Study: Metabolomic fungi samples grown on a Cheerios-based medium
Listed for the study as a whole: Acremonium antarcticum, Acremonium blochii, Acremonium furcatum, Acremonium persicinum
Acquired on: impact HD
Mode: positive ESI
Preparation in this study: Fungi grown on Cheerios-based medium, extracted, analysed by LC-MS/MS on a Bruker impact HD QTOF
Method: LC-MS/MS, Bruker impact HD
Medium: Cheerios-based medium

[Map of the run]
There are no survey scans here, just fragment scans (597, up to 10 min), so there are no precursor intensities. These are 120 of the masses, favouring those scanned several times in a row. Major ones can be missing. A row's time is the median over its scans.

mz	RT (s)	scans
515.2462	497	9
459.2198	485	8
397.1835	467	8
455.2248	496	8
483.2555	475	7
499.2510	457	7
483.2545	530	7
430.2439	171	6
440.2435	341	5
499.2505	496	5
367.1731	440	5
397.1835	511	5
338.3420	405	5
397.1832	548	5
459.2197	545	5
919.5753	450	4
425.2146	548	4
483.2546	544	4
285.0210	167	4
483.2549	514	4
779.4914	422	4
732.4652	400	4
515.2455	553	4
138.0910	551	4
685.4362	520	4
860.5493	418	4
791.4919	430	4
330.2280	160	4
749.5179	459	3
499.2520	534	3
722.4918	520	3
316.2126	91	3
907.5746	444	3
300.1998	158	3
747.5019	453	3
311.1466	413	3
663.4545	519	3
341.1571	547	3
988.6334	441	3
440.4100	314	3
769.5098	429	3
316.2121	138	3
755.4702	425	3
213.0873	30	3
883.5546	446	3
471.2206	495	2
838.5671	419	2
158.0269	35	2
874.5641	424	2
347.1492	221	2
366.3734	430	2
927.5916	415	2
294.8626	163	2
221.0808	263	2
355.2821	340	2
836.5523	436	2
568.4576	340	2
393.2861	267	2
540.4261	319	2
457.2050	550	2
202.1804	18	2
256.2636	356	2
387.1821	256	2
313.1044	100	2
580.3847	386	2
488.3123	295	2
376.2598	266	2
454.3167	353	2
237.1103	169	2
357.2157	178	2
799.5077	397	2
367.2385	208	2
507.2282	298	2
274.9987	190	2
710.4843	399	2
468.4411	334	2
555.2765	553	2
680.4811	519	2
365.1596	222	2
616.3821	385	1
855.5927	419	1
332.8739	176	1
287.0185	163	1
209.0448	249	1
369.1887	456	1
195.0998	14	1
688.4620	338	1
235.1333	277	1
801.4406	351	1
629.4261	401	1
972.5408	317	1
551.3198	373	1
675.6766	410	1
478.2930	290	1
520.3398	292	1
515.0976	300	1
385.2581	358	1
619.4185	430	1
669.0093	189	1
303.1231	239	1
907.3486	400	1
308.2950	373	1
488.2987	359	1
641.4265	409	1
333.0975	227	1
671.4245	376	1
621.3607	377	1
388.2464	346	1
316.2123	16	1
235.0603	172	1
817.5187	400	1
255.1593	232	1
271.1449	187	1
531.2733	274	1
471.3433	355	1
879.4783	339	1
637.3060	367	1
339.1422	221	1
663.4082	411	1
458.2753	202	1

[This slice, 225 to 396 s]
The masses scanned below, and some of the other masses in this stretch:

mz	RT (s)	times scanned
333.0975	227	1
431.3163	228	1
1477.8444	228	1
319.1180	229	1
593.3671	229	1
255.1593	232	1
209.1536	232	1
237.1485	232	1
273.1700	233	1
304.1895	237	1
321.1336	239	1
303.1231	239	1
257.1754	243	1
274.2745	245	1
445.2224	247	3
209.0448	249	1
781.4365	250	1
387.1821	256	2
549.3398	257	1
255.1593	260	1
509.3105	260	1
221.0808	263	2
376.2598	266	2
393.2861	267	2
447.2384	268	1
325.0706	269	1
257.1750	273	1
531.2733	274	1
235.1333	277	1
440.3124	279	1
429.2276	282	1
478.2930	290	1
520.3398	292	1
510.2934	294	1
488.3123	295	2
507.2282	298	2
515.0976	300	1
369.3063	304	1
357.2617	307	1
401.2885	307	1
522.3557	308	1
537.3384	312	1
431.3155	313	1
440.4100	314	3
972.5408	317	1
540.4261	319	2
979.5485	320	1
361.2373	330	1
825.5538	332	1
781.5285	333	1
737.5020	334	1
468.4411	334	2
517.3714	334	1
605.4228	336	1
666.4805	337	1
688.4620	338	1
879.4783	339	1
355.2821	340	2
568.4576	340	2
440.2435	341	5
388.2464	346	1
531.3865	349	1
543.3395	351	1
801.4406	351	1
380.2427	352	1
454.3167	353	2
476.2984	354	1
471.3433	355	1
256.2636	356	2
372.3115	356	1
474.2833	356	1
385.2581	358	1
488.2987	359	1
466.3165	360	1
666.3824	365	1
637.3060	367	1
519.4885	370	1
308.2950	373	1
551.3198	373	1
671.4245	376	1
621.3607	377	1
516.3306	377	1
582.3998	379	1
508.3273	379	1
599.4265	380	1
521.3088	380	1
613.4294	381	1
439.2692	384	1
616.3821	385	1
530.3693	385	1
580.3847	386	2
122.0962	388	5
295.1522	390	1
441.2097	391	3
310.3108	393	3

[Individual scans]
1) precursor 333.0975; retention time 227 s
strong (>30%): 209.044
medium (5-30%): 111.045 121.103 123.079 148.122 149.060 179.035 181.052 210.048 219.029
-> Tentatively sulochrin, COC(=O)c1cc(O)cc(OC)c1C(=O)c1c(O)cc(C)cc1O (C17H16O7, [M+H]+).
Peak assignments:
- 149.060: C9H9O2+
- 209.044: C10H9O5+
- 219.029: C11H7O5+
Structure candidates for C17H16O7 [M+H]+, most likely first:
- sulochrin, COC(=O)c1cc(O)cc(OC)c1C(=O)c1c(O)cc(C)cc1O: 0.56
- COC(=O)c1cc(OC)cc(O)c1C(=O)c1c(O)cc(C)cc1O: 0.30
- not listed: 0.14

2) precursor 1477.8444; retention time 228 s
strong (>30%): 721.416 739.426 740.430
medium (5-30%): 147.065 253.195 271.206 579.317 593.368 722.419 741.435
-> Composition C78H125O26+; not identified further. This ion alone may not settle the call. Much of the strong signal is not assigned to this ion.

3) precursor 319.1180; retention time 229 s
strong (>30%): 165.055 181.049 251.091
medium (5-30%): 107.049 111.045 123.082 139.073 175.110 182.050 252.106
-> Tentatively Dechlorogriseofulvin, COC1=CC(=O)CC(C)C12Oc1cc(OC)cc(OC)c1C2=O (C17H18O6, [M+H]+).
Peak assignments:
- 107.049: C7H7O+
- 165.055: C9H9O3+
- 181.049: C9H9O4+
- 251.091: C13H15O5+ (loss of C4H4O)
Structure candidates for C17H18O6 [M+H]+, most likely first:
- Dechlorogriseofulvin, COC1=CC(=O)CC(C)C12Oc1cc(OC)cc(OC)c1C2=O: 0.51
- COC1=CC(=O)C2(Oc3cc(OC)cc(OC)c3C2=O)C(C)C1: 0.12
- not listed: 0.37

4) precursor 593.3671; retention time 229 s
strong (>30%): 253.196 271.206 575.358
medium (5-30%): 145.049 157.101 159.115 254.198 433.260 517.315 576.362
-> Likely formula C33H52O9 ([M+H]+, ion C33H53O9+). Likely class: Steroids and steroid derivatives.
Peak assignments:
- 145.049: C6H9O4+
- 157.101: C12H13+
- 253.196: C19H25+
- 271.206: C19H27O+
- 517.315: C30H45O7+ (loss of C3H8O2)
- 575.358: C33H51O8+ (loss of H2O)

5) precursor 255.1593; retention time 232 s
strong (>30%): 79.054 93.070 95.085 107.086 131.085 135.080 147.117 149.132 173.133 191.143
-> Composition C14H23O4+; not identified further.
Peak assignments:
- 79.054: C6H7+
- 93.070: C7H9+
- 95.085: C7H11+
- 107.086: C8H11+
- 131.085: C10H11+
- 135.080: C9H11O+
- 147.117: C11H15+
- 149.132: C11H17+
- 173.133: C13H17+
- 191.143: C13H19O+ (loss of CH2O2 + H2O)

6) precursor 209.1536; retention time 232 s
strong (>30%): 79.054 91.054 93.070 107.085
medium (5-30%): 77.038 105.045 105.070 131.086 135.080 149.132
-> Composition C13H21O2+; not identified further.
Peak assignments:
- 77.038: C6H5+
- 79.054: C6H7+
- 91.054: C7H7+
- 93.070: C7H9+
- 105.070: C8H9+
- 107.085: C8H11+
- 131.086: C10H11+
- 135.080: C9H11O+ (loss of C4H10O)
- 149.132: C11H17+ (loss of C2H4O2)

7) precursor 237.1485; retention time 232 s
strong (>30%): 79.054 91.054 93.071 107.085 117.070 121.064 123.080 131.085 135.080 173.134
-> Composition C14H21O3+; not identified further.
Peak assignments:
- 79.054: C6H7+
- 91.054: C7H7+
- 93.071: C7H9+
- 107.085: C8H11+
- 117.070: C9H9+
- 121.064: C8H9O+
- 131.085: C10H11+
- 135.080: C9H11O+

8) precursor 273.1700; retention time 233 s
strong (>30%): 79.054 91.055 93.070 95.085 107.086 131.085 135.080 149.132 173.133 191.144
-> Likely formula C14H24O5 ([M+H]+, ion C14H25O5+).
Peak assignments:
- 79.054: C6H7+
- 91.055: C7H7+
- 93.070: C7H9+
- 95.085: C7H11+
- 107.086: C8H11+
- 131.085: C10H11+
- 135.080: C9H11O+
- 149.132: C11H17+
- 173.133: C13H17+
- 191.144: C13H19O+

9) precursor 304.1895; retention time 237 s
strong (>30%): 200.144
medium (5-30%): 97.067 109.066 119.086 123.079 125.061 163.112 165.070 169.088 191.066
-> Unknown.

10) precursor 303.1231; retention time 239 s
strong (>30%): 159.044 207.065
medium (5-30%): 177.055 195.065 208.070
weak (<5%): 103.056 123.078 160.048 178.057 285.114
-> [M+H-H2O]+ of C17H20O6, probably mycophenolic acid, COc1c(C)c2c(c(O)c1CC=C(C)CCC(=O)O)C(=O)OC2.
Peak assignments:
- 159.044: C10H7O2+
- 177.055: C10H9O3+
- 195.065: C10H11O4+ (piece *c1c(O)c2c(c(C)c1OC)COC2=O)
- 207.065: C11H11O4+ (piece *Cc1c(O)c2c(c(C)c1OC)COC2=O)
Structure candidates for C17H20O6 [M+H-H2O]+, most likely first:
- mycophenolic acid, COc1c(C)c2c(c(O)c1CC=C(C)CCC(=O)O)C(=O)OC2: 0.87
- COc1c(C)c2c(c(O)c1CC=C(C)CCC(=O)O)CC(=O)O2: 0.03
- not listed: 0.10

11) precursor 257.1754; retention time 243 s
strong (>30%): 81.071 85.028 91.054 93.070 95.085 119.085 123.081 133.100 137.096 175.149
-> Likely formula C14H24O4 ([M+H]+, ion C14H25O4+).
Peak assignments:
- 81.071: C6H9+
- 85.028: C4H5O2+
- 91.054: C7H7+
- 93.070: C7H9+
- 95.085: C7H11+
- 119.085: C9H11+
- 137.096: C9H13O+

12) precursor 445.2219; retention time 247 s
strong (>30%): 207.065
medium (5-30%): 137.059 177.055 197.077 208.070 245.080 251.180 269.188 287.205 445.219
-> Ion formula probably C25H33O7+.
Peak assignments:
- 177.055: C10H9O3+
- 207.065: C11H11O4+
- 245.080: C14H13O4+
- 251.180: C19H23+
- 445.219: C25H33O7+ (precursor)

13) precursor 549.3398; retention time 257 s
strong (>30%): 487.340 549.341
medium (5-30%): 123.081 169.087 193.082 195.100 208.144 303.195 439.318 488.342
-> Ion formula probably C29H50NaO8+.
Peak assignments:
- 303.195: C19H27O3+
- 439.318: C27H44NaO3+
- 487.340: C28H48NaO5+ (loss of CH2O3)
- 549.341: C29H50NaO8+ (precursor)

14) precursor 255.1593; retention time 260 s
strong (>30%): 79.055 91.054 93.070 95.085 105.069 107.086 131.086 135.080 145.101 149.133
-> Likely formula C14H22O4 ([M+H]+, ion C14H23O4+).
Peak assignments:
- 79.055: C6H7+
- 91.054: C7H7+
- 93.070: C7H9+
- 95.085: C7H11+
- 107.086: C8H11+
- 131.086: C10H11+
- 135.080: C9H11O+
- 145.101: C11H13+
- 149.133: C11H17+

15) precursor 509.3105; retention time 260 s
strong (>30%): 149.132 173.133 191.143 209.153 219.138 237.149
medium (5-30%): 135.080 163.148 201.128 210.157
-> Small ions: 173.133 C13H17+, 163.148 C12H19+, 149.132 C11H17+, 135.080 C9H11O+.

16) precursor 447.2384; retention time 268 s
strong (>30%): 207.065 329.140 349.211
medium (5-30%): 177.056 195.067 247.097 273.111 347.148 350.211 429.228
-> Composition C25H35O7+; not identified further.
Peak assignments:
- 207.065: C11H11O4+
- 247.097: C14H15O4+
- 273.111: C16H17O4+
- 347.148: C19H23O6+
- 429.228: C25H33O6+ (loss of H2O)

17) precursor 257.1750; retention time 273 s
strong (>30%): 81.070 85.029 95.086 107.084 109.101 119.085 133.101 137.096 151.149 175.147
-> Likely formula C14H24O4 ([M+H]+, ion C14H25O4+).
Peak assignments:
- 81.070: C6H9+
- 85.029: C4H5O2+
- 95.086: C7H11+
- 109.101: C8H13+
- 119.085: C9H11+
- 133.101: C10H13+
- 137.096: C9H13O+
- 175.147: C13H19+

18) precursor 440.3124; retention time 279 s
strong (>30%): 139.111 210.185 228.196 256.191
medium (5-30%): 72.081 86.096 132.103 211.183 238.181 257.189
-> Likely formula C23H41N3O5 ([M+H]+, ion C23H42N3O5+).
Peak assignments:
- 72.081: C4H10N+
- 86.096: C5H12N+
- 132.103: C6H14NO2+
- 139.111: C9H15O+
- 210.185: C13H24NO+
- 228.196: C13H26NO2+
- 238.181: C14H24NO2+
- 256.191: C14H26NO3+
Structure candidates for C23H41N3O5 [M+H]+, most likely first:
- Beauveriolide VI, CCCCC(C)C1CC(=O)NC(C(C)C)C(=O)NC(C)C(=O)NC(CC(C)C)C(=O)O1: 0.19
- Beauveriolide V, CCCCC(C)C1CC(=O)NC(C(C)C)C(=O)NC(C)C(=O)NC(C(C)CC)C(=O)O1: 0.13
- not listed: 0.68

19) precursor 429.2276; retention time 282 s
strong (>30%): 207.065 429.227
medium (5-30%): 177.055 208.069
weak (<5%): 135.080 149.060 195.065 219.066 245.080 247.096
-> Likely formula C25H32O6 ([M+H]+, ion C25H33O6+).
Peak assignments:
- 149.060: C9H9O2+
- 177.055: C10H9O3+
- 207.065: C11H11O4+
- 429.227: C25H33O6+ (precursor)

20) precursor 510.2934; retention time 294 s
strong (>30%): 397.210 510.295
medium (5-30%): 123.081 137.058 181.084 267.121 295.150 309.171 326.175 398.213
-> Likely formula C27H41N3O5 ([M+Na]+, ion C27H41N3NaO5+). This ion alone may not settle the call.
Peak assignments:
- 181.084: C8H14NaO3+
- 267.121: C12H20NaO5+
- 326.175: C20H24NO3+
- 397.210: C21H30N2NaO4+
- 510.295: C27H41N3NaO5+ (precursor)

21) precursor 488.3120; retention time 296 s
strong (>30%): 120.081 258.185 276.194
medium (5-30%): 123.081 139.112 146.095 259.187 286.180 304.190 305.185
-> Appears at about the same time as scan 20, and together they fit one molecule, C27H41N3O5, as [M+Na]+ there and [M+H]+ here. [M+H]+ of C27H41N3O5; a weak lead is Beauveriolide III, CCCCC(C)C1CC(O)=NC(Cc2ccccc2)C(O)=NC(C)C(O)=NC(C(C)CC)C(=O)O1 or something close to it.
Peak assignments:
- 120.081: C8H10N+
- 139.112: C9H15O+
- 258.185: C17H24NO+
- 286.180: C18H24NO2+
- 304.190: C18H26NO3+
- 305.185: C17H25N2O3+
Structure candidates for C27H41N3O5 [M+H]+, most likely first:
- Beauveriolide III, CCCCC(C)C1CC(O)=NC(Cc2ccccc2)C(O)=NC(C)C(O)=NC(C(C)CC)C(=O)O1: 0.23
- Beauverolide I, CCCCC(C)C1CC(=O)NC(Cc2ccccc2)C(=O)NC(C)C(=O)NC(CC(C)C)C(=O)O1: 0.13
- not listed: 0.64

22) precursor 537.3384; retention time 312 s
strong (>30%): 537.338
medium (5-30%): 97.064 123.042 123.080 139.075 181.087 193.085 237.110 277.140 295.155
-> Small ions: 97.064 C6H9O+.

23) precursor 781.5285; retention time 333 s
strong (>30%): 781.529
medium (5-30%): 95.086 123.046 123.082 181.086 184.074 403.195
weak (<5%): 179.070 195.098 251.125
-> Small ions: 95.086 C7H11+.

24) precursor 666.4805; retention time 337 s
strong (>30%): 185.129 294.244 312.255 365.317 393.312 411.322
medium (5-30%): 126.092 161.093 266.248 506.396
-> Likely formula C35H63N5O7 ([M+H]+, ion C35H64N5O7+).
Peak assignments:
- 126.092: C7H12NO+
- 161.093: C6H13N2O3+
- 185.129: C9H17N2O2+
- 266.248: C17H32NO+
- 365.317: C22H41N2O2+
- 393.312: C23H41N2O3+
- 411.322: C23H43N2O4+
- 506.396: C29H52N3O4+
Structure candidates for C35H63N5O7 [M+H]+, most likely first:
- CC(C)CCCCC(C)(C)CCCC1CC(=O)NCC(=O)NC(C(C)C)C(=O)NC(CC(C)C)C(=O)NC(C)C(=O)NC(C)C(=O)O1: 0.15
- CCCCCCCC(C)CC(C)C1OC(=O)C(C)NC(=O)C(C)NC(=O)C(CC(C)C)NC(=O)C(C(C)C)NC(=O)CNC(=O)C1C (in silico): 0.07
- not listed: 0.78

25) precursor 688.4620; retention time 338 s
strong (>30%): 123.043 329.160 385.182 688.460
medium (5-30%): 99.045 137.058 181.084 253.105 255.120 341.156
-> Comes out with scan 24, and the two masses fit one molecule, C35H63N5O7, as [M+H]+ there and [M+Na]+ here. The ion is then C35H63N5NaO7+.
Peak assignments:
- 181.084: C8H14NaO3+
- 253.105: C11H18NaO5+
- 255.120: C11H20NaO5+
- 341.156: C15H26NaO7+
- 688.460: C35H63N5NaO7+ (precursor)

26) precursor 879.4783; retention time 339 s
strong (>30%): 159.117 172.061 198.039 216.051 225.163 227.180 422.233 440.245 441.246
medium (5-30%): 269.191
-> Possibly a dimer of the ion at 440.245. Small ions: 172.061 C7H10NO4+.

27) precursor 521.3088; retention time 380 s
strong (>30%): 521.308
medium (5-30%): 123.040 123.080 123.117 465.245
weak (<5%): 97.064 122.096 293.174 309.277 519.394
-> Likely formula C27H46O8 ([M+Na]+, ion C27H46NaO8+). A better scan would help confirm this.
Peak assignments:
- 97.064: C6H9O+
- 123.117: C9H15+
- 293.174: C17H25O4+
- 309.277: C18H38NaO2+
- 465.245: C23H38NaO8+ (loss of C4H8)
- 521.308: C27H46NaO8+ (precursor)

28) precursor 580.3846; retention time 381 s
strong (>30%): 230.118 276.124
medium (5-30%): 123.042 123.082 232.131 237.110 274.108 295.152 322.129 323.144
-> No confident match or formula.

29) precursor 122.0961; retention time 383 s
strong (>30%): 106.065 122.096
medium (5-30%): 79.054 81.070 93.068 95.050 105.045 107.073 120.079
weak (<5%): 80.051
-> Likely formula C8H11N ([M+H]+, ion C8H12N+).
Peak assignments:
- 79.054: C6H7+ (loss of C2H5N)
- 81.070: C6H9+ (loss of C2H3N)
- 106.065: C7H8N+ (loss of CH4)
- 107.073: C7H9N+•
- 122.096: C8H12N+ (precursor)
Structure candidates for C8H11N [M+H]+, most likely first:
- 2,4,6-Trimethylpyridine, Cc1cc(C)nc(C)c1: 0.21
- 3,5-Xylidine, Cc1cc(C)cc(N)c1: 0.04
- 2,3-Xylidine, Cc1cccc(N)c1C: 0.03
- 2,4-Dimethylaniline, Cc1ccc(N)c(C)c1: 0.03
- not listed: 0.69

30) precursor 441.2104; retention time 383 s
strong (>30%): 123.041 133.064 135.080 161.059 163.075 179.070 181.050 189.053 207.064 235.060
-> Likely formula C20H34O9 ([M+Na]+, ion C20H34NaO9+). A better scan would help confirm this.
Peak assignments:
- 133.064: C9H9O+
- 135.080: C9H11O+
- 161.059: C10H9O2+
- 163.075: C10H11O2+
- 179.070: C10H11O3+
- 181.050: C9H9O4+
- 207.064: C11H11O4+
- 235.060: C12H11O5+

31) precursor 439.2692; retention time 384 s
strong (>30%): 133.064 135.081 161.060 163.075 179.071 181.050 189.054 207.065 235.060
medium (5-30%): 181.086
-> Likely formula C24H38O7 ([M+H]+, ion C24H39O7+).
Peak assignments:
- 133.064: C9H9O+
- 135.081: C9H11O+
- 161.060: C10H9O2+
- 163.075: C10H11O2+
- 179.071: C10H11O3+
- 181.050: C9H9O4+
- 181.086: C10H13O3+
- 189.054: C11H9O3+
- 207.065: C11H11O4+
- 235.060: C12H11O5+

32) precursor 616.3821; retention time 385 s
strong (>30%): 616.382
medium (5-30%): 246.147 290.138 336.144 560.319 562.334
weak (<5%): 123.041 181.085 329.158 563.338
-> Mass differences fit C4H8 to 560.319.

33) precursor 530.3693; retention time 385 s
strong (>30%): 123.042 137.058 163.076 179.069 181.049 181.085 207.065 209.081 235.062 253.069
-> Ion formula probably C28H52NO8+. A better scan would help confirm this.

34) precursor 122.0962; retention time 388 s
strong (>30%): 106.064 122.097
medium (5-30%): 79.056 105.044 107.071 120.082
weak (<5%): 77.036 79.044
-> Composition C8H12N+; not identified further. A better scan would help confirm this.

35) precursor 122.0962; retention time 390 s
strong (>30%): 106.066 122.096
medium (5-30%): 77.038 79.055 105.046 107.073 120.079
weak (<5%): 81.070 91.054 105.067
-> Likely formula C8H11N ([M+H]+, ion C8H12N+). A better scan would help confirm this.
Peak assignments:
- 77.038: C6H5+ (loss of C2H7N)
- 79.055: C6H7+ (loss of C2H5N)
- 81.070: C6H9+ (loss of C2H3N)
- 91.054: C7H7+ (loss of CH5N)
- 106.066: C7H8N+ (loss of CH4)
- 107.073: C7H9N+•
- 122.096: C8H12N+ (precursor)
Structure candidates for C8H11N [M+H]+, most likely first:
- 2,4,6-Trimethylpyridine, Cc1cc(C)nc(C)c1: 0.31
- 2,3,6-trimethylpyridine, Cc1ccc(C)c(C)n1: 0.03
- not listed: 0.66

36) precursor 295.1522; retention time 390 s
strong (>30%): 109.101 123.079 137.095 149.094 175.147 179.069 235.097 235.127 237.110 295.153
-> Mass differences fit C6H10O4 to 149.094.

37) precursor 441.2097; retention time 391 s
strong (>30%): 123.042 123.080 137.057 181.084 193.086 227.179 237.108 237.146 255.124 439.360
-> Likely formula C20H34O9 ([M+Na]+, ion C20H34NaO9+). A better scan would help confirm this.
Peak assignments:
- 181.084: C8H14NaO3+
- 193.086: C11H13O3+
- 227.179: C17H23+
- 237.146: C12H22NaO3+

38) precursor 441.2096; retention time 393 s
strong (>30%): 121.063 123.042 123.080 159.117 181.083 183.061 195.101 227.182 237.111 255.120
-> Likely formula C20H34O9 ([M+Na]+, ion C20H34NaO9+). A better scan would help confirm this.
Peak assignments:
- 121.063: C6H10NaO+
- 159.117: C12H15+
- 181.083: C8H14NaO3+
- 195.101: C11H15O3+
- 237.111: C13H17O4+
- 255.120: C11H20NaO5+

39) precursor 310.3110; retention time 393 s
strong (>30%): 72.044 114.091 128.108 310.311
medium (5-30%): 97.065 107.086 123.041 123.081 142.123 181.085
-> Ion formula probably C20H40NO+.

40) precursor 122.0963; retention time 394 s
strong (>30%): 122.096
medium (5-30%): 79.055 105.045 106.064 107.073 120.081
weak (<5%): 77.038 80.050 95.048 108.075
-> Likely formula C8H11N ([M+H]+, ion C8H12N+).
Peak assignments:
- 77.038: C6H5+ (loss of C2H7N)
- 79.055: C6H7+ (loss of C2H5N)
- 106.064: C7H8N+ (loss of CH4)
- 107.073: C7H9N+•
- 122.096: C8H12N+ (precursor)
Structure candidates for C8H11N [M+H]+, most likely first:
- 2,4,6-Trimethylpyridine, Cc1cc(C)nc(C)c1: 0.21
- 3,5-Xylidine, Cc1cc(C)cc(N)c1: 0.04
- 2,3-Xylidine, Cc1cccc(N)c1C: 0.03
- 2,4-Dimethylaniline, Cc1ccc(N)c(C)c1: 0.03
- not listed: 0.69

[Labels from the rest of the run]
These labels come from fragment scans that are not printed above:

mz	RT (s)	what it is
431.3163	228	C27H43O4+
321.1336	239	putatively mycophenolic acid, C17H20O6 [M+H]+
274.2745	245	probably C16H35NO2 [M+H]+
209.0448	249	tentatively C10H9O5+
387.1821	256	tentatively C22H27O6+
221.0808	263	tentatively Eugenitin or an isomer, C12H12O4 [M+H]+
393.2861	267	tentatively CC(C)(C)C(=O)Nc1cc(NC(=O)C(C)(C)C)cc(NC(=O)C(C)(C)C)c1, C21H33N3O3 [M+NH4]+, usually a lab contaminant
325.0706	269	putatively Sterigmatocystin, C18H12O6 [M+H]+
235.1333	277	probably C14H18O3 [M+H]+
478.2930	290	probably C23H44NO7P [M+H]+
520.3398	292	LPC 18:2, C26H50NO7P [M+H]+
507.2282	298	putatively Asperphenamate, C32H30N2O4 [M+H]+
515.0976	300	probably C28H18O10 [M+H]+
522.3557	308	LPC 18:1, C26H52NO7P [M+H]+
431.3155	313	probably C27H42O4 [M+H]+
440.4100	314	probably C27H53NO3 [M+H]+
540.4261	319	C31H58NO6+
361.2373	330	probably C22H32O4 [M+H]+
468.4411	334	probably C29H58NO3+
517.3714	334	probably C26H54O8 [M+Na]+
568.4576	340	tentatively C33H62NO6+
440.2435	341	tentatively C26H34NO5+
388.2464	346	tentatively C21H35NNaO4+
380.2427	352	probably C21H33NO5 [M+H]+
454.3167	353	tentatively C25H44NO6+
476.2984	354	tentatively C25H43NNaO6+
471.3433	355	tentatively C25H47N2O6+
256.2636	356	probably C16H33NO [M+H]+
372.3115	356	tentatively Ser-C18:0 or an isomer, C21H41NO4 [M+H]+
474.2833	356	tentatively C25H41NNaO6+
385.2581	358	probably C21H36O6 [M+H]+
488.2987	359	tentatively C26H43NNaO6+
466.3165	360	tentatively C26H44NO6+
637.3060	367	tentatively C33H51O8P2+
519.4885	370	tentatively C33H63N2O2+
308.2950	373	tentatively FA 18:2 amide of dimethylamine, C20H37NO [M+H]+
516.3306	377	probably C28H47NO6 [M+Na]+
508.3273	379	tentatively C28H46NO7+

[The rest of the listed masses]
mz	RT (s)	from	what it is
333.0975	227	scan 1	tentatively sulochrin, C17H16O7 [M+H]+
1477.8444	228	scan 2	probably C78H125O26+ (the spectrum may be mixed)
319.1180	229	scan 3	tentatively Dechlorogriseofulvin, C17H18O6 [M+H]+
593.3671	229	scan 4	probably C33H52O9 [M+H]+
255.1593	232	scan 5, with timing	probably [M+H-H2O]+ of the molecule that gives 273.1700 (C14H24O5)
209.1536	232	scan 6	C13H21O2+
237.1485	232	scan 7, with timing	probably [M+H-2H2O]+ of the molecule that gives 273.1700 (C14H24O5)
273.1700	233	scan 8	probably C14H24O5 [M+H]+
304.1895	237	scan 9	no label
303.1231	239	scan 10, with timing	probably [M+H-H2O]+ of the molecule that gives 321.1336 (putatively mycophenolic acid)
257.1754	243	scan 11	probably C14H24O4 [M+H]+
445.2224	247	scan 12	tentatively C25H33O7+
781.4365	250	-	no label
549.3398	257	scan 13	tentatively C29H50NaO8+
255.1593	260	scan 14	probably C14H22O4 [M+H]+
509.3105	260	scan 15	no label
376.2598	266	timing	probably [M+H]+ of the molecule that gives 393.2861 (C21H33N3O3), usually a lab contaminant
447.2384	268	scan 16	C25H35O7+
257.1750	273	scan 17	probably C14H24O4 [M+H]+
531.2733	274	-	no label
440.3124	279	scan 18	probably C23H41N3O5 [M+H]+
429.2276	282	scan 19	probably C25H32O6 [M+H]+
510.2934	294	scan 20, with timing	probably [M+Na]+ of the molecule that gives 488.3123 (tentatively Beauveriolide III or an isomer)
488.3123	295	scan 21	tentatively Beauveriolide III or an isomer, C27H41N3O5 [M+H]+
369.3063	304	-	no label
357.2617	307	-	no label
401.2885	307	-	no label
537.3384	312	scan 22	no label
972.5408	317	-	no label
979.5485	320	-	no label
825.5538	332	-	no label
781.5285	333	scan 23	no label
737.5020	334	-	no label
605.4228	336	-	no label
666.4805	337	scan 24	probably C35H63N5O7 [M+H]+
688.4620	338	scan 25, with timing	probably [M+Na]+ of the molecule that gives 666.4805 (C35H63N5O7)
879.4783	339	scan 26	no label
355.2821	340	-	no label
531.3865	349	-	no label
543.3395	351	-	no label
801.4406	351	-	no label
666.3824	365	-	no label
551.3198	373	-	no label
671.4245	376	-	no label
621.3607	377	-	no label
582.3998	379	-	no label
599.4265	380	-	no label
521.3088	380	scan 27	probably C27H46O8 [M+Na]+
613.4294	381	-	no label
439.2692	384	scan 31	probably C24H38O7 [M+H]+
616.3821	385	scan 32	no label
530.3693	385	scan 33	tentatively C28H52NO8+
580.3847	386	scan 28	no label
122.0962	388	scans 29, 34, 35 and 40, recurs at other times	probably C8H11N [M+H]+ (perhaps background, or a peak's tail)
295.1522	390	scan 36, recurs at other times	no label (perhaps background, or a peak's tail)
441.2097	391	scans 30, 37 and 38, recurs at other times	probably C20H34O9 [M+Na]+ (perhaps background, or a peak's tail)
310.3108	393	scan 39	tentatively C20H40NO+

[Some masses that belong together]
- At 233 s, 3 masses probably come from one molecule, C14H24O5: 273.1700 [M+H]+, 255.1593 [M+H-H2O]+ and 237.1485 [M+H-2H2O]+.
- At 239 s, 2 masses probably come from one molecule, putatively mycophenolic acid (C17H20O6): 321.1336 [M+H]+ and 303.1231 [M+H-H2O]+.
- At 267 s, 2 masses probably come from one molecule, tentatively CC(C)(C)C(=O)Nc1cc(NC(=O)C(C)(C)C)cc(NC(=O)C(C)(C)C)c1 (C21H33N3O3), usually a lab contaminant: 393.2861 [M+NH4]+ and 376.2598 [M+H]+.
- At 295 s, 2 masses probably come from one molecule, tentatively Beauveriolide III or an isomer (C27H41N3O5): 488.3123 [M+H]+ and 510.2934 [M+Na]+.
- At 337 s, 2 masses probably come from one molecule, C35H63N5O7: 666.4805 [M+H]+ and 688.4620 [M+Na]+.